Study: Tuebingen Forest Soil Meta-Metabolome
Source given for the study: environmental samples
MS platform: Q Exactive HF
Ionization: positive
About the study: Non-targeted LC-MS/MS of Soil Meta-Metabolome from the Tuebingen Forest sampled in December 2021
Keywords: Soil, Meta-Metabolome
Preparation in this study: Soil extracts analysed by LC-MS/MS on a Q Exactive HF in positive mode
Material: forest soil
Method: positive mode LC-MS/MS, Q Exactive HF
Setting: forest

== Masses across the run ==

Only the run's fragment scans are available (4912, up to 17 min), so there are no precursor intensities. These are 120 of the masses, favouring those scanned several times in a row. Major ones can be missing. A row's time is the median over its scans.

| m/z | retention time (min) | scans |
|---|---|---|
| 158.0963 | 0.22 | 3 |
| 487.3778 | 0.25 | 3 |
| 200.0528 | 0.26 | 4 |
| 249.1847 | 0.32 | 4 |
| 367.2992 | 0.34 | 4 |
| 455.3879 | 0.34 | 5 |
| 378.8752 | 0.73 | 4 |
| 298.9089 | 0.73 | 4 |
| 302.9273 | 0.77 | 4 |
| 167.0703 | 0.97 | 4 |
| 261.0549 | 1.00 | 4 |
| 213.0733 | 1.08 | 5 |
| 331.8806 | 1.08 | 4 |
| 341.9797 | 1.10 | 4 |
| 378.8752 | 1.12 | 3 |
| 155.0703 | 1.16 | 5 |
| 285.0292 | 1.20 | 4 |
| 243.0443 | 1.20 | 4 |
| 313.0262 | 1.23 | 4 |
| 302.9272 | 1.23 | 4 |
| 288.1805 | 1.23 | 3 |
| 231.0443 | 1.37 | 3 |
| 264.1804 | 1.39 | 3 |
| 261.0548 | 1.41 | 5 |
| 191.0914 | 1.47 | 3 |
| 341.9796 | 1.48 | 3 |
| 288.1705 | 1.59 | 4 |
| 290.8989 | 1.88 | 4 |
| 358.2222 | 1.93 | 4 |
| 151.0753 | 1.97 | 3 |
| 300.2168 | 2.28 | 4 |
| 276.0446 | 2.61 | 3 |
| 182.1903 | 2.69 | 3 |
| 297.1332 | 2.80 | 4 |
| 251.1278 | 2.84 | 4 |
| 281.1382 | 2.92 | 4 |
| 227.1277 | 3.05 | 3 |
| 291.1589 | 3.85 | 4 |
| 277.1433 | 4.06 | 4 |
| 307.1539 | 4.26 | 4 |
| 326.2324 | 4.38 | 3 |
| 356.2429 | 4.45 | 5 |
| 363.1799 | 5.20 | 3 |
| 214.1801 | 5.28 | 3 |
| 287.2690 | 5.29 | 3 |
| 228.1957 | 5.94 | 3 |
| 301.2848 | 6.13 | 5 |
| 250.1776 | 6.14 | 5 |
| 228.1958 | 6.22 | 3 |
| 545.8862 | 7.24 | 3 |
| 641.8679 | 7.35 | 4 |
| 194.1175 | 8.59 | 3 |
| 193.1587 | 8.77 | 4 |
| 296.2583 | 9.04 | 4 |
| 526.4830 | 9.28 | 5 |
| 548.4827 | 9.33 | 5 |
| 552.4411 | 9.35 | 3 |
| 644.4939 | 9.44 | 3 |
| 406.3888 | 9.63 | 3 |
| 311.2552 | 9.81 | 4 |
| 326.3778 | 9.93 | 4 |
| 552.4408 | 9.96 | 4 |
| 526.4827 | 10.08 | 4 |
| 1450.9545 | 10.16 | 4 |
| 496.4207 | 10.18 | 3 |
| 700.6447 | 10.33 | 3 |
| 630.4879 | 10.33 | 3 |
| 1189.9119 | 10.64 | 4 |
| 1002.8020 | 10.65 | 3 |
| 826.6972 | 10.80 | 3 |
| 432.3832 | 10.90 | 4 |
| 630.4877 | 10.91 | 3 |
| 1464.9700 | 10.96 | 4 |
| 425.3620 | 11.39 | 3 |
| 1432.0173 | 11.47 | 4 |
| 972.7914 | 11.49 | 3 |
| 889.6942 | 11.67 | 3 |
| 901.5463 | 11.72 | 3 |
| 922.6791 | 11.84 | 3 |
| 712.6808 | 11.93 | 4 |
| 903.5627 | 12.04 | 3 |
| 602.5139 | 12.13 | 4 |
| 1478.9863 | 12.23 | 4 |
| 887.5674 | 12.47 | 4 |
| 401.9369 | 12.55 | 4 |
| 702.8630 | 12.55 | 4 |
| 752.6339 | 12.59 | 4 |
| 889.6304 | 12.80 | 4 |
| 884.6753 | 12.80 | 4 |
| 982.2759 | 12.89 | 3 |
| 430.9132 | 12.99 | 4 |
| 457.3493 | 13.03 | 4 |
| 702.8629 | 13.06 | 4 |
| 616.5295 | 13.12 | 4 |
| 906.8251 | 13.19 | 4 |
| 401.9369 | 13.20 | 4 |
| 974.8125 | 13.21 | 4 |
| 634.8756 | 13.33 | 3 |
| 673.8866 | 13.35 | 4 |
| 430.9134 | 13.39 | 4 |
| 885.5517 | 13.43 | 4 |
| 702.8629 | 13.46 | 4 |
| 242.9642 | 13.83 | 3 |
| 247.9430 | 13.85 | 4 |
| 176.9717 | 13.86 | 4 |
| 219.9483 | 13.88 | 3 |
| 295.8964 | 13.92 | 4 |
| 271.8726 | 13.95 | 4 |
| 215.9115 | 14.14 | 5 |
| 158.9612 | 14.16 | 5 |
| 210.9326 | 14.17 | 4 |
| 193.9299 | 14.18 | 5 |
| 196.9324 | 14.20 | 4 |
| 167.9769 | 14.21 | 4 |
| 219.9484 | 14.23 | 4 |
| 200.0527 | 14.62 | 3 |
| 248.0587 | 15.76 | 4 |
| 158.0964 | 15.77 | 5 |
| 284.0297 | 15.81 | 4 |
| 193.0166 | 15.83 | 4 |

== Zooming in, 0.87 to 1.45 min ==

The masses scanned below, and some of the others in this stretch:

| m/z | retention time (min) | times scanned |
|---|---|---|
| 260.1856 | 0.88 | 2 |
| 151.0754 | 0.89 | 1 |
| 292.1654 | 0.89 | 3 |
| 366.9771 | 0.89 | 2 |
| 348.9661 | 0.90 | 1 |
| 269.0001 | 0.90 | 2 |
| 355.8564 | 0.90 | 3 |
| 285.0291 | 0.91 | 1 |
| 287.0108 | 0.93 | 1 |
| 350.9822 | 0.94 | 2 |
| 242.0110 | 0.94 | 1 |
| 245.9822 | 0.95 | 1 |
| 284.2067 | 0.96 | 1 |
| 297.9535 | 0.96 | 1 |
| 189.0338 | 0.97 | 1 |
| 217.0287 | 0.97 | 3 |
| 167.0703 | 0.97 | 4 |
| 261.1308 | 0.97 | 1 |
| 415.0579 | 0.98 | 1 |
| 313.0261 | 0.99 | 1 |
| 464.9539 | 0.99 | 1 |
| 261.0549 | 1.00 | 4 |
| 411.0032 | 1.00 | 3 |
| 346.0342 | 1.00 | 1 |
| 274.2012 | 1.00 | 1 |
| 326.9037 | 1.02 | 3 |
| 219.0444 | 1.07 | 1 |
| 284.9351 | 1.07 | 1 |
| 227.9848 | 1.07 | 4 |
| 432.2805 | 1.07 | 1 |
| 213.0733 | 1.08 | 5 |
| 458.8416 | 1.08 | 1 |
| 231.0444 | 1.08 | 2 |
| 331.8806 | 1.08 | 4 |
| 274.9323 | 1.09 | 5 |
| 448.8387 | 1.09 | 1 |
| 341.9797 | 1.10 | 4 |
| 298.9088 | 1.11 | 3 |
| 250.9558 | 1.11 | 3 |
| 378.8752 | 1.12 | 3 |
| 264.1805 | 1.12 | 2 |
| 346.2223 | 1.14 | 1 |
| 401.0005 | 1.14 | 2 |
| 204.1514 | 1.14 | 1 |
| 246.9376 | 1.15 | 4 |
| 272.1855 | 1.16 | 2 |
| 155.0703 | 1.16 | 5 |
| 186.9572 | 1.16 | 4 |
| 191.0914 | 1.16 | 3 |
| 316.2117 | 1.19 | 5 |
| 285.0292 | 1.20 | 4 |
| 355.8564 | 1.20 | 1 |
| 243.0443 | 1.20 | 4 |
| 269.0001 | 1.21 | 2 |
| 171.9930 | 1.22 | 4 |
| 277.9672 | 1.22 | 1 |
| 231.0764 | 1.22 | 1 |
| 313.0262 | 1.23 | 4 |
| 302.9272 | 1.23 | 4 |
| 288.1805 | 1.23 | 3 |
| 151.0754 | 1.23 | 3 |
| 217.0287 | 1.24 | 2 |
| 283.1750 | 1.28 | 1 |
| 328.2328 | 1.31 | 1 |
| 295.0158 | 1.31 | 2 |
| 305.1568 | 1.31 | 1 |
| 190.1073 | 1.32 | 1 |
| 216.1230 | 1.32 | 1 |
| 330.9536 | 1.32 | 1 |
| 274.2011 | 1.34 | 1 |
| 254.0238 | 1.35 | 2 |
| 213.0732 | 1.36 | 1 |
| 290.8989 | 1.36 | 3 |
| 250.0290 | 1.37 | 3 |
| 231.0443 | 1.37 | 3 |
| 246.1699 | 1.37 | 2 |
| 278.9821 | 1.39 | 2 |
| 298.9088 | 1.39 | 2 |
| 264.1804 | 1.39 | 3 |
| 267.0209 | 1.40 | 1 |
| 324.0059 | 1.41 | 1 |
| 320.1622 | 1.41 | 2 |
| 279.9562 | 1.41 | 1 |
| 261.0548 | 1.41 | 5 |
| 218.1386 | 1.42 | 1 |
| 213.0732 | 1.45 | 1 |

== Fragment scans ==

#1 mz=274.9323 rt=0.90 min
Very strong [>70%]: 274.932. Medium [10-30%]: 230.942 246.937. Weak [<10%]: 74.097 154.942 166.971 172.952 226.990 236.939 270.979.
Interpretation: Likely inorganic or metal-containing ion.

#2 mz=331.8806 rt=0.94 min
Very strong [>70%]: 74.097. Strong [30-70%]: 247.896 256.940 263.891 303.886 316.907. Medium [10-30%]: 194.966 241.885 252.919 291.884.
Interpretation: Likely inorganic or metal-containing ion.

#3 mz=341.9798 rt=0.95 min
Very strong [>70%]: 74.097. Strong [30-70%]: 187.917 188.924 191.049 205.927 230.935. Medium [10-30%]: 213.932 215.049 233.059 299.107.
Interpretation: Likely inorganic or metal-containing ion.

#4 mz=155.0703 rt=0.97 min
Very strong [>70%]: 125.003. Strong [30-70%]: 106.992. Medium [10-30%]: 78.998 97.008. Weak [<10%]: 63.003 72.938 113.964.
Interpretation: Best ion formula, uncertain: C8H11O3+. The call may need more than this one scan. Much of the strong signal is not assigned to this ion.

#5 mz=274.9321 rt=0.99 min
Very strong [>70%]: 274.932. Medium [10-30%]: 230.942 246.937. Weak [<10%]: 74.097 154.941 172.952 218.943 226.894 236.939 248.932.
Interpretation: Likely inorganic or metal-containing ion.

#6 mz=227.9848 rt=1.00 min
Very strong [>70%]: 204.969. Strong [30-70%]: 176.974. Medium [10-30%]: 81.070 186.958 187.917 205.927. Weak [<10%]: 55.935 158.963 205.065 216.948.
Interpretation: Unassigned.

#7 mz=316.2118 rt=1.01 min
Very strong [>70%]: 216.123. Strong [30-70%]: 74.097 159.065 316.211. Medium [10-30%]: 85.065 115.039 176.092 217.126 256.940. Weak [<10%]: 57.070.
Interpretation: Tentatively COC(=O)CCC(=O)OCCN1C(C)(C)CC(O)CC1(C)C (C16H29NO5, [M+H]+).
Chance of each structure for C16H29NO5 [M+H]+: COC(=O)CCC(=O)OCCN1C(C)(C)CC(O)CC1(C)C: 0.60 | other: 0.40
Assigned peaks: 57.070 C4H9+ | 74.097 C4H12N+ | 85.065 C5H9O+ | 115.039 C5H7O3+ | 159.065 C7H11O4+ | 176.092 C7H14NO4+ | 216.123 C10H18NO4+ | 316.211 C16H30NO5+ precursor

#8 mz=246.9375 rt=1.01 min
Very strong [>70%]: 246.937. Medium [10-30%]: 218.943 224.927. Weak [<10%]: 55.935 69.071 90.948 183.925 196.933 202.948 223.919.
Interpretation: Losses from the precursor: CO to 218.943, CO2 to 202.948.

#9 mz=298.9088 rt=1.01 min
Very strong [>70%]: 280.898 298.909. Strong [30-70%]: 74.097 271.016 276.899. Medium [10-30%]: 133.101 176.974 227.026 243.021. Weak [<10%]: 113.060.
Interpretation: Losses from the precursor: H2O to 280.898. Small ions: 74.097 C4H12N+.

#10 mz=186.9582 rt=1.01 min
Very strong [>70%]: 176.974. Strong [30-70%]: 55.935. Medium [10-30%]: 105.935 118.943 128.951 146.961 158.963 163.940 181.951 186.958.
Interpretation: Likely inorganic or metal-containing ion.

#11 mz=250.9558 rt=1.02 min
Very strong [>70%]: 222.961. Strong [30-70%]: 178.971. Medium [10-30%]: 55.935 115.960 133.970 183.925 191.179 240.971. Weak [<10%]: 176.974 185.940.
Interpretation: Likely inorganic or metal-containing ion.

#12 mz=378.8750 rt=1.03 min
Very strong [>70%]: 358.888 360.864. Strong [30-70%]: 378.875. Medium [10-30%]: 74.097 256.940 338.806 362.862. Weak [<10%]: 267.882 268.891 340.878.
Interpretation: Likely inorganic or metal-containing ion.

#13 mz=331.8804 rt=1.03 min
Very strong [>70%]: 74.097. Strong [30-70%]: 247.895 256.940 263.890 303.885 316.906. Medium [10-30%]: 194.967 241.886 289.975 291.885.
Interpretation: Likely inorganic or metal-containing ion.

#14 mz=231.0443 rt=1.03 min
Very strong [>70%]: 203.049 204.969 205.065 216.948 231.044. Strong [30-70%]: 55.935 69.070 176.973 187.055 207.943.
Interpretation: Losses from the precursor: CO to 203.049, CO2 to 187.055. Small ions: 69.070 C5H9+.

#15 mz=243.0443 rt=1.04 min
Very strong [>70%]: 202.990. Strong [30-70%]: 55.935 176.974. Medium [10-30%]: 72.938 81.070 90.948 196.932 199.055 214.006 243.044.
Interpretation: Losses from the precursor: CO2 to 199.055. Small ions: 81.070 C6H9+.

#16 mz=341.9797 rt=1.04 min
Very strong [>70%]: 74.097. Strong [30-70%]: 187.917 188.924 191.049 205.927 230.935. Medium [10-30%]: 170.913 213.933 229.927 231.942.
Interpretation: Likely inorganic or metal-containing ion.

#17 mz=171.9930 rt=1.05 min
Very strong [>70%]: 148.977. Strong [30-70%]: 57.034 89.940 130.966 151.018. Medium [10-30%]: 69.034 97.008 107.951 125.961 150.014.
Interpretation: Reads as iron adduct ion (FeC4H8N2O2+). This scan alone may not settle the call.

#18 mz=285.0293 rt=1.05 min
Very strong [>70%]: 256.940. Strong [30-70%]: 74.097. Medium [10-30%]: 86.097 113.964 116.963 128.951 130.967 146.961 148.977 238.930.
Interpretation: Likely inorganic or metal-containing ion.

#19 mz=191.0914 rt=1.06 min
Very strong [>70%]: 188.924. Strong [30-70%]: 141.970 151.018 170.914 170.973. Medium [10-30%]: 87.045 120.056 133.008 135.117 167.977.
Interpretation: Best ion formula, uncertain: C8H15O5+. The call may need more than this one scan. Much of the strong signal is not assigned to this ion.

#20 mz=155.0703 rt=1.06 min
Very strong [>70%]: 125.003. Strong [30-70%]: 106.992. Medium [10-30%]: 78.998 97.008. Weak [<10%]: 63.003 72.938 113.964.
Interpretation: Best ion formula, uncertain: C8H11O3+. May be an in-source fragment. Much of the strong signal is not assigned to this ion.

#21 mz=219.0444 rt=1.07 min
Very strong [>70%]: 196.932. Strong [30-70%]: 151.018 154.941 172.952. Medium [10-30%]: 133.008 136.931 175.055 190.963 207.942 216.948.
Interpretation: Losses from the precursor: CO2 to 175.055.

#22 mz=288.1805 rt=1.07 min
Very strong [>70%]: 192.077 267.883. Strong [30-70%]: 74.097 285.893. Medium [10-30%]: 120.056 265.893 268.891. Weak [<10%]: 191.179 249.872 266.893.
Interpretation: The ion is C14H26NO5+. Much of the strong signal is not assigned to this ion.

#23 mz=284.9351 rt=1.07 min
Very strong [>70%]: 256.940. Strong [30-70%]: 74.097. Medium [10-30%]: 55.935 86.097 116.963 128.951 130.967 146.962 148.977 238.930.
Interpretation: Likely inorganic or metal-containing ion.

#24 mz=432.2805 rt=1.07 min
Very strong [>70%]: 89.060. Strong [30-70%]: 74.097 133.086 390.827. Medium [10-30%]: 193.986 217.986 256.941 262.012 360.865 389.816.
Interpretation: Small ions: 89.060 C4H9O2+, 74.097 C4H12N+. Often a marker: 89.060 (polyethylene glycol unit); isomers are possible.

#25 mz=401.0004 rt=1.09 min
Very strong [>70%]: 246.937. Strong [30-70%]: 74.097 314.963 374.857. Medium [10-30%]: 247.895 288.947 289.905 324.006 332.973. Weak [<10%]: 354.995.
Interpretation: Likely inorganic or metal-containing ion.

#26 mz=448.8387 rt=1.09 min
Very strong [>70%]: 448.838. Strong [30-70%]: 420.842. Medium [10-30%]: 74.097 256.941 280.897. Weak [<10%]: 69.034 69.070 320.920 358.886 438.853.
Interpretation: Likely inorganic or metal-containing ion.

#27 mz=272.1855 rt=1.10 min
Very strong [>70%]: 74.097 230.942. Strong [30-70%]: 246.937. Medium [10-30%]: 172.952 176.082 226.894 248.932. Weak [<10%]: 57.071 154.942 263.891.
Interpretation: The ion is C14H26NO4+. This scan alone may not settle the call. Much of the strong signal is not assigned to this ion.

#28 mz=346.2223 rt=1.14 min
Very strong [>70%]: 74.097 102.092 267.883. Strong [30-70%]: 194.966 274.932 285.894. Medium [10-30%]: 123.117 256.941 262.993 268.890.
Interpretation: Best ion formula, uncertain: C17H32NO6+. This scan alone may not settle the call. Much of the strong signal is not assigned to this ion.

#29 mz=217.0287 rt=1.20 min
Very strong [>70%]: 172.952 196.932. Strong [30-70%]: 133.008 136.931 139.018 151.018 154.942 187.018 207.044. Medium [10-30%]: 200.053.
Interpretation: Losses from the precursor: CH2O to 187.018.

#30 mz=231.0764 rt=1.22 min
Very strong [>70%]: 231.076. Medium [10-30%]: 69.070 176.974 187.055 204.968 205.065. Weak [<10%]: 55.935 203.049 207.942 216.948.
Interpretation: Unknown.

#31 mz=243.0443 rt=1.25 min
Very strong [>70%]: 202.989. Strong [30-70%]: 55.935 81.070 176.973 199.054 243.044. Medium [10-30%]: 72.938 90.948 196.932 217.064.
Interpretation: Losses from the precursor: CO2 to 199.054. Small ions: 81.070 C6H9+.

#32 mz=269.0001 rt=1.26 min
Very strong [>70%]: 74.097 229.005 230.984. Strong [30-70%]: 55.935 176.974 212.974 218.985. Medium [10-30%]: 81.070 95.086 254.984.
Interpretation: No annotation.

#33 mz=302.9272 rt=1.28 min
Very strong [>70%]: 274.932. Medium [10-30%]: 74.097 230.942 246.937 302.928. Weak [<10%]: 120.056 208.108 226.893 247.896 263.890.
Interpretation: Likely inorganic or metal-containing ion.

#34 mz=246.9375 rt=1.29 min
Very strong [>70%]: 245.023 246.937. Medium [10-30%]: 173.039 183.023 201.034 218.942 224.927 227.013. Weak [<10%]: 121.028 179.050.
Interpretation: Best ion formula, uncertain: C9H5KO2PS+. Much of the strong signal is not assigned to this ion.

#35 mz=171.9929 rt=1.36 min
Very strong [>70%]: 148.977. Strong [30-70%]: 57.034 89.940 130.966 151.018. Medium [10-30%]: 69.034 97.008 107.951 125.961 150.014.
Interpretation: Reads as iron adduct ion (FeC4H8N2O2+).

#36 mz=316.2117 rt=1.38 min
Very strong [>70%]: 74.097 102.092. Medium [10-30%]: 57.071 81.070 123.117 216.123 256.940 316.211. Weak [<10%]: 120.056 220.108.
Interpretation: [M+H]+ of C16H29NO5; a weak lead is COC(=O)CCC(=O)OCCN1C(C)(C)CC(O)CC1(C)C or something close to it.
Chance of each structure for C16H29NO5 [M+H]+: COC(=O)CCC(=O)OCCN1C(C)(C)CC(O)CC1(C)C: 0.34 | C=C(CC(=O)OC)OOCCN1C(C)(C)CC(O)CC1(C)C: 0.17 | COC(=O)CCC(=O)OCCN1C(C)(C)CCC(O)C1(C)C: 0.03 | other: 0.46
Assigned peaks: 57.071 C4H9+ | 74.097 C4H12N+ | 81.070 C6H9+ | 102.092 C5H12NO+ | 123.117 C9H15+ | 216.123 C10H18NO4+ | 316.211 C16H30NO5+ precursor

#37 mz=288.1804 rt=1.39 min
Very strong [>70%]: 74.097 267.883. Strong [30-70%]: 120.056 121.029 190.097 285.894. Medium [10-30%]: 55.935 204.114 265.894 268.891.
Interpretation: The ion is C14H26NO5+. This scan alone may not settle the call.

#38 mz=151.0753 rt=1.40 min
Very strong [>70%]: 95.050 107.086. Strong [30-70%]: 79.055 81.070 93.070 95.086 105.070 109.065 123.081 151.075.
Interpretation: The ion is C9H11O2+.
Assigned peaks: 79.055 C6H7+ (loss of C3H4O2) | 81.070 C6H9+ (loss of C3H2O2) | 93.070 C7H9+ (loss of C2H2O2) | 95.050 C6H7O+ (loss of C3H4O) | 95.086 C7H11+ (loss of C2O2) | 105.070 C8H9+ (loss of CH2O2) | 107.086 C8H11+ (loss of CO2) | 109.065 C7H9O+ (loss of C2H2O) | 123.081 C8H11O+ (loss of CO) | 151.075 C9H11O2+ precursor

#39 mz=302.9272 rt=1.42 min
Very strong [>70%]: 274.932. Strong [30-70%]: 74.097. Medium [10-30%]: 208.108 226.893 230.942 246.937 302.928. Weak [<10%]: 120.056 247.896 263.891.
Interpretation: Likely inorganic or metal-containing ion.

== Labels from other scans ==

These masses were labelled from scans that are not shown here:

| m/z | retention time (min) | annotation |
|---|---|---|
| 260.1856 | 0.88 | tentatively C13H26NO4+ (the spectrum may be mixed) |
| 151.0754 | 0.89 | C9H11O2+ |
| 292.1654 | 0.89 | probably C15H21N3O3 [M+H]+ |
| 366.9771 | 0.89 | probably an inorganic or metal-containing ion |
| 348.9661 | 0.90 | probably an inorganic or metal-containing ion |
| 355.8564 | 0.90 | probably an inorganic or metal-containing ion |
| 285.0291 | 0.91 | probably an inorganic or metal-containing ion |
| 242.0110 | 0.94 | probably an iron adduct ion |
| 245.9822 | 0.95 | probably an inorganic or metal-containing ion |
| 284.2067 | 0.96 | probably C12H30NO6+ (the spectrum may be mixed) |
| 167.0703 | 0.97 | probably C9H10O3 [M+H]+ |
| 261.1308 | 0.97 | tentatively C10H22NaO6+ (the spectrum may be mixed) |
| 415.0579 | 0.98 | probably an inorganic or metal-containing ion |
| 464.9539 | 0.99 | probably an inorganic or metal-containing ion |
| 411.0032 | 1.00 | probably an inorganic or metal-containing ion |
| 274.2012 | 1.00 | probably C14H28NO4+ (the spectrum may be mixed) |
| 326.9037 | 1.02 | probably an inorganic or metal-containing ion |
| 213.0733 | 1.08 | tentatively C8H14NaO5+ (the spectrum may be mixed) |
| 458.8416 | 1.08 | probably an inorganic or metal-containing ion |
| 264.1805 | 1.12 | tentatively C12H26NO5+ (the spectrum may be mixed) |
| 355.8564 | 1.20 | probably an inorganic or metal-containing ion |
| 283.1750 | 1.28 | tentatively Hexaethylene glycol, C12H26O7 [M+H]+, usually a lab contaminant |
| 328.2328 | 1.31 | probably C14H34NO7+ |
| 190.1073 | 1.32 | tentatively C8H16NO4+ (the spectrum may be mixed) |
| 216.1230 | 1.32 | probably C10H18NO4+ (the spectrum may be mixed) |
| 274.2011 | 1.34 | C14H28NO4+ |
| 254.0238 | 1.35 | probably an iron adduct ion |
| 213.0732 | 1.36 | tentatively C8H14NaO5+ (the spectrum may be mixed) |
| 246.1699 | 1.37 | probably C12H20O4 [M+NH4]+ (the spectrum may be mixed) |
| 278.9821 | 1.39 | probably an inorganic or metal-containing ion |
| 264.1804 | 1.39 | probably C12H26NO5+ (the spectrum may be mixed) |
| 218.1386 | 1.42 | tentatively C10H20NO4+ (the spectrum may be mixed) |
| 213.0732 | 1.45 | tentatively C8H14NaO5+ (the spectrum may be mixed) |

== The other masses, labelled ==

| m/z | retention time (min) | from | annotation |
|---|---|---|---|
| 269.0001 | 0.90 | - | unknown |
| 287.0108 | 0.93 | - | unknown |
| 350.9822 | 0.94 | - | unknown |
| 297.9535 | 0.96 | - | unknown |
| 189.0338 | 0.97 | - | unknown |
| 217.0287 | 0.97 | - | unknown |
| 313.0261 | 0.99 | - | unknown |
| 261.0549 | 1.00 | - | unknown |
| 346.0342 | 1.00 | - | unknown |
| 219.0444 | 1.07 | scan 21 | unknown |
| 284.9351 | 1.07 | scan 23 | probably an inorganic or metal-containing ion |
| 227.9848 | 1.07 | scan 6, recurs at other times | unknown (perhaps background, or a peak's tail) |
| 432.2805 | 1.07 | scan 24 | unknown |
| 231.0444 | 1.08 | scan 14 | unknown |
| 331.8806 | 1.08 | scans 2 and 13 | probably an inorganic or metal-containing ion |
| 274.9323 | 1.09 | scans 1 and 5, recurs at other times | probably an inorganic or metal-containing ion (perhaps background, or a peak's tail) |
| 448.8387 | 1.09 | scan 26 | probably an inorganic or metal-containing ion |
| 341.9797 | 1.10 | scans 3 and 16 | probably an inorganic or metal-containing ion |
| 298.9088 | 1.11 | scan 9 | unknown |
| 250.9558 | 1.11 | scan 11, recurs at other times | probably an inorganic or metal-containing ion (perhaps background, or a peak's tail) |
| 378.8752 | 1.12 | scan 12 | probably an inorganic or metal-containing ion |
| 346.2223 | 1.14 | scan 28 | tentatively C17H32NO6+ (the spectrum may be mixed) |
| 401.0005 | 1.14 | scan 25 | probably an inorganic or metal-containing ion |
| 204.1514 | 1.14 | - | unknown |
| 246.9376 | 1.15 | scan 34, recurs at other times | tentatively C9H5KO2PS+ (the spectrum may be mixed) (perhaps background, or a peak's tail) |
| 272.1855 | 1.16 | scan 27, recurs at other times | probably C14H26NO4+ (the spectrum may be mixed) (perhaps background, or a peak's tail) |
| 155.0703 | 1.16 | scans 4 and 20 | tentatively C8H11O3+ (the spectrum may be mixed) |
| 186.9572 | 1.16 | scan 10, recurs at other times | probably an inorganic or metal-containing ion (perhaps background, or a peak's tail) |
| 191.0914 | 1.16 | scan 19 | tentatively C8H15O5+ (the spectrum may be mixed) |
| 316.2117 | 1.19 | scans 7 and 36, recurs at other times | tentatively COC(=O)CCC(=O)OCCN1C(C)(C)CC(O)CC1(C)C, C16H29NO5 [M+H]+, usually a lab contaminant (perhaps background, or a peak's tail) |
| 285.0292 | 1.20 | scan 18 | probably an inorganic or metal-containing ion |
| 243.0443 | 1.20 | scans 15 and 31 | unknown |
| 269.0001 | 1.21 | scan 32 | unknown |
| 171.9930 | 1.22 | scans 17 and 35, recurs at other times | probably an iron adduct ion (perhaps background, or a peak's tail) |
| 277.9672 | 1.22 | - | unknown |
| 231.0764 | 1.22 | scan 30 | unknown |
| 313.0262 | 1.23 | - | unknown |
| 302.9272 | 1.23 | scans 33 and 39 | probably an inorganic or metal-containing ion |
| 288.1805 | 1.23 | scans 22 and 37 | probably C14H26NO5+ (the spectrum may be mixed) |
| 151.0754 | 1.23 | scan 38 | C9H11O2+ |
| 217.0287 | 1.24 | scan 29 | unknown |
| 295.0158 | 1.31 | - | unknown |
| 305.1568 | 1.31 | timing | probably [M+Na]+ of the molecule that gives 283.1750 (tentatively Hexaethylene glycol), usually a lab contaminant |
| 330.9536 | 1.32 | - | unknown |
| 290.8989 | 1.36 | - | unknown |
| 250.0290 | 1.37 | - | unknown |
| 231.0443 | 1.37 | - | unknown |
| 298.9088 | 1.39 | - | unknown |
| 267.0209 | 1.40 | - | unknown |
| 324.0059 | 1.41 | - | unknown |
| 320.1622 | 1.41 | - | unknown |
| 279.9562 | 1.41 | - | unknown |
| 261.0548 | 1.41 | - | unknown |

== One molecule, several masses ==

- At 1.28 min, 2 masses probably come from one molecule, tentatively Hexaethylene glycol (C12H26O7), usually a lab contaminant: 283.1750 [M+H]+ and 305.1568 [M+Na]+.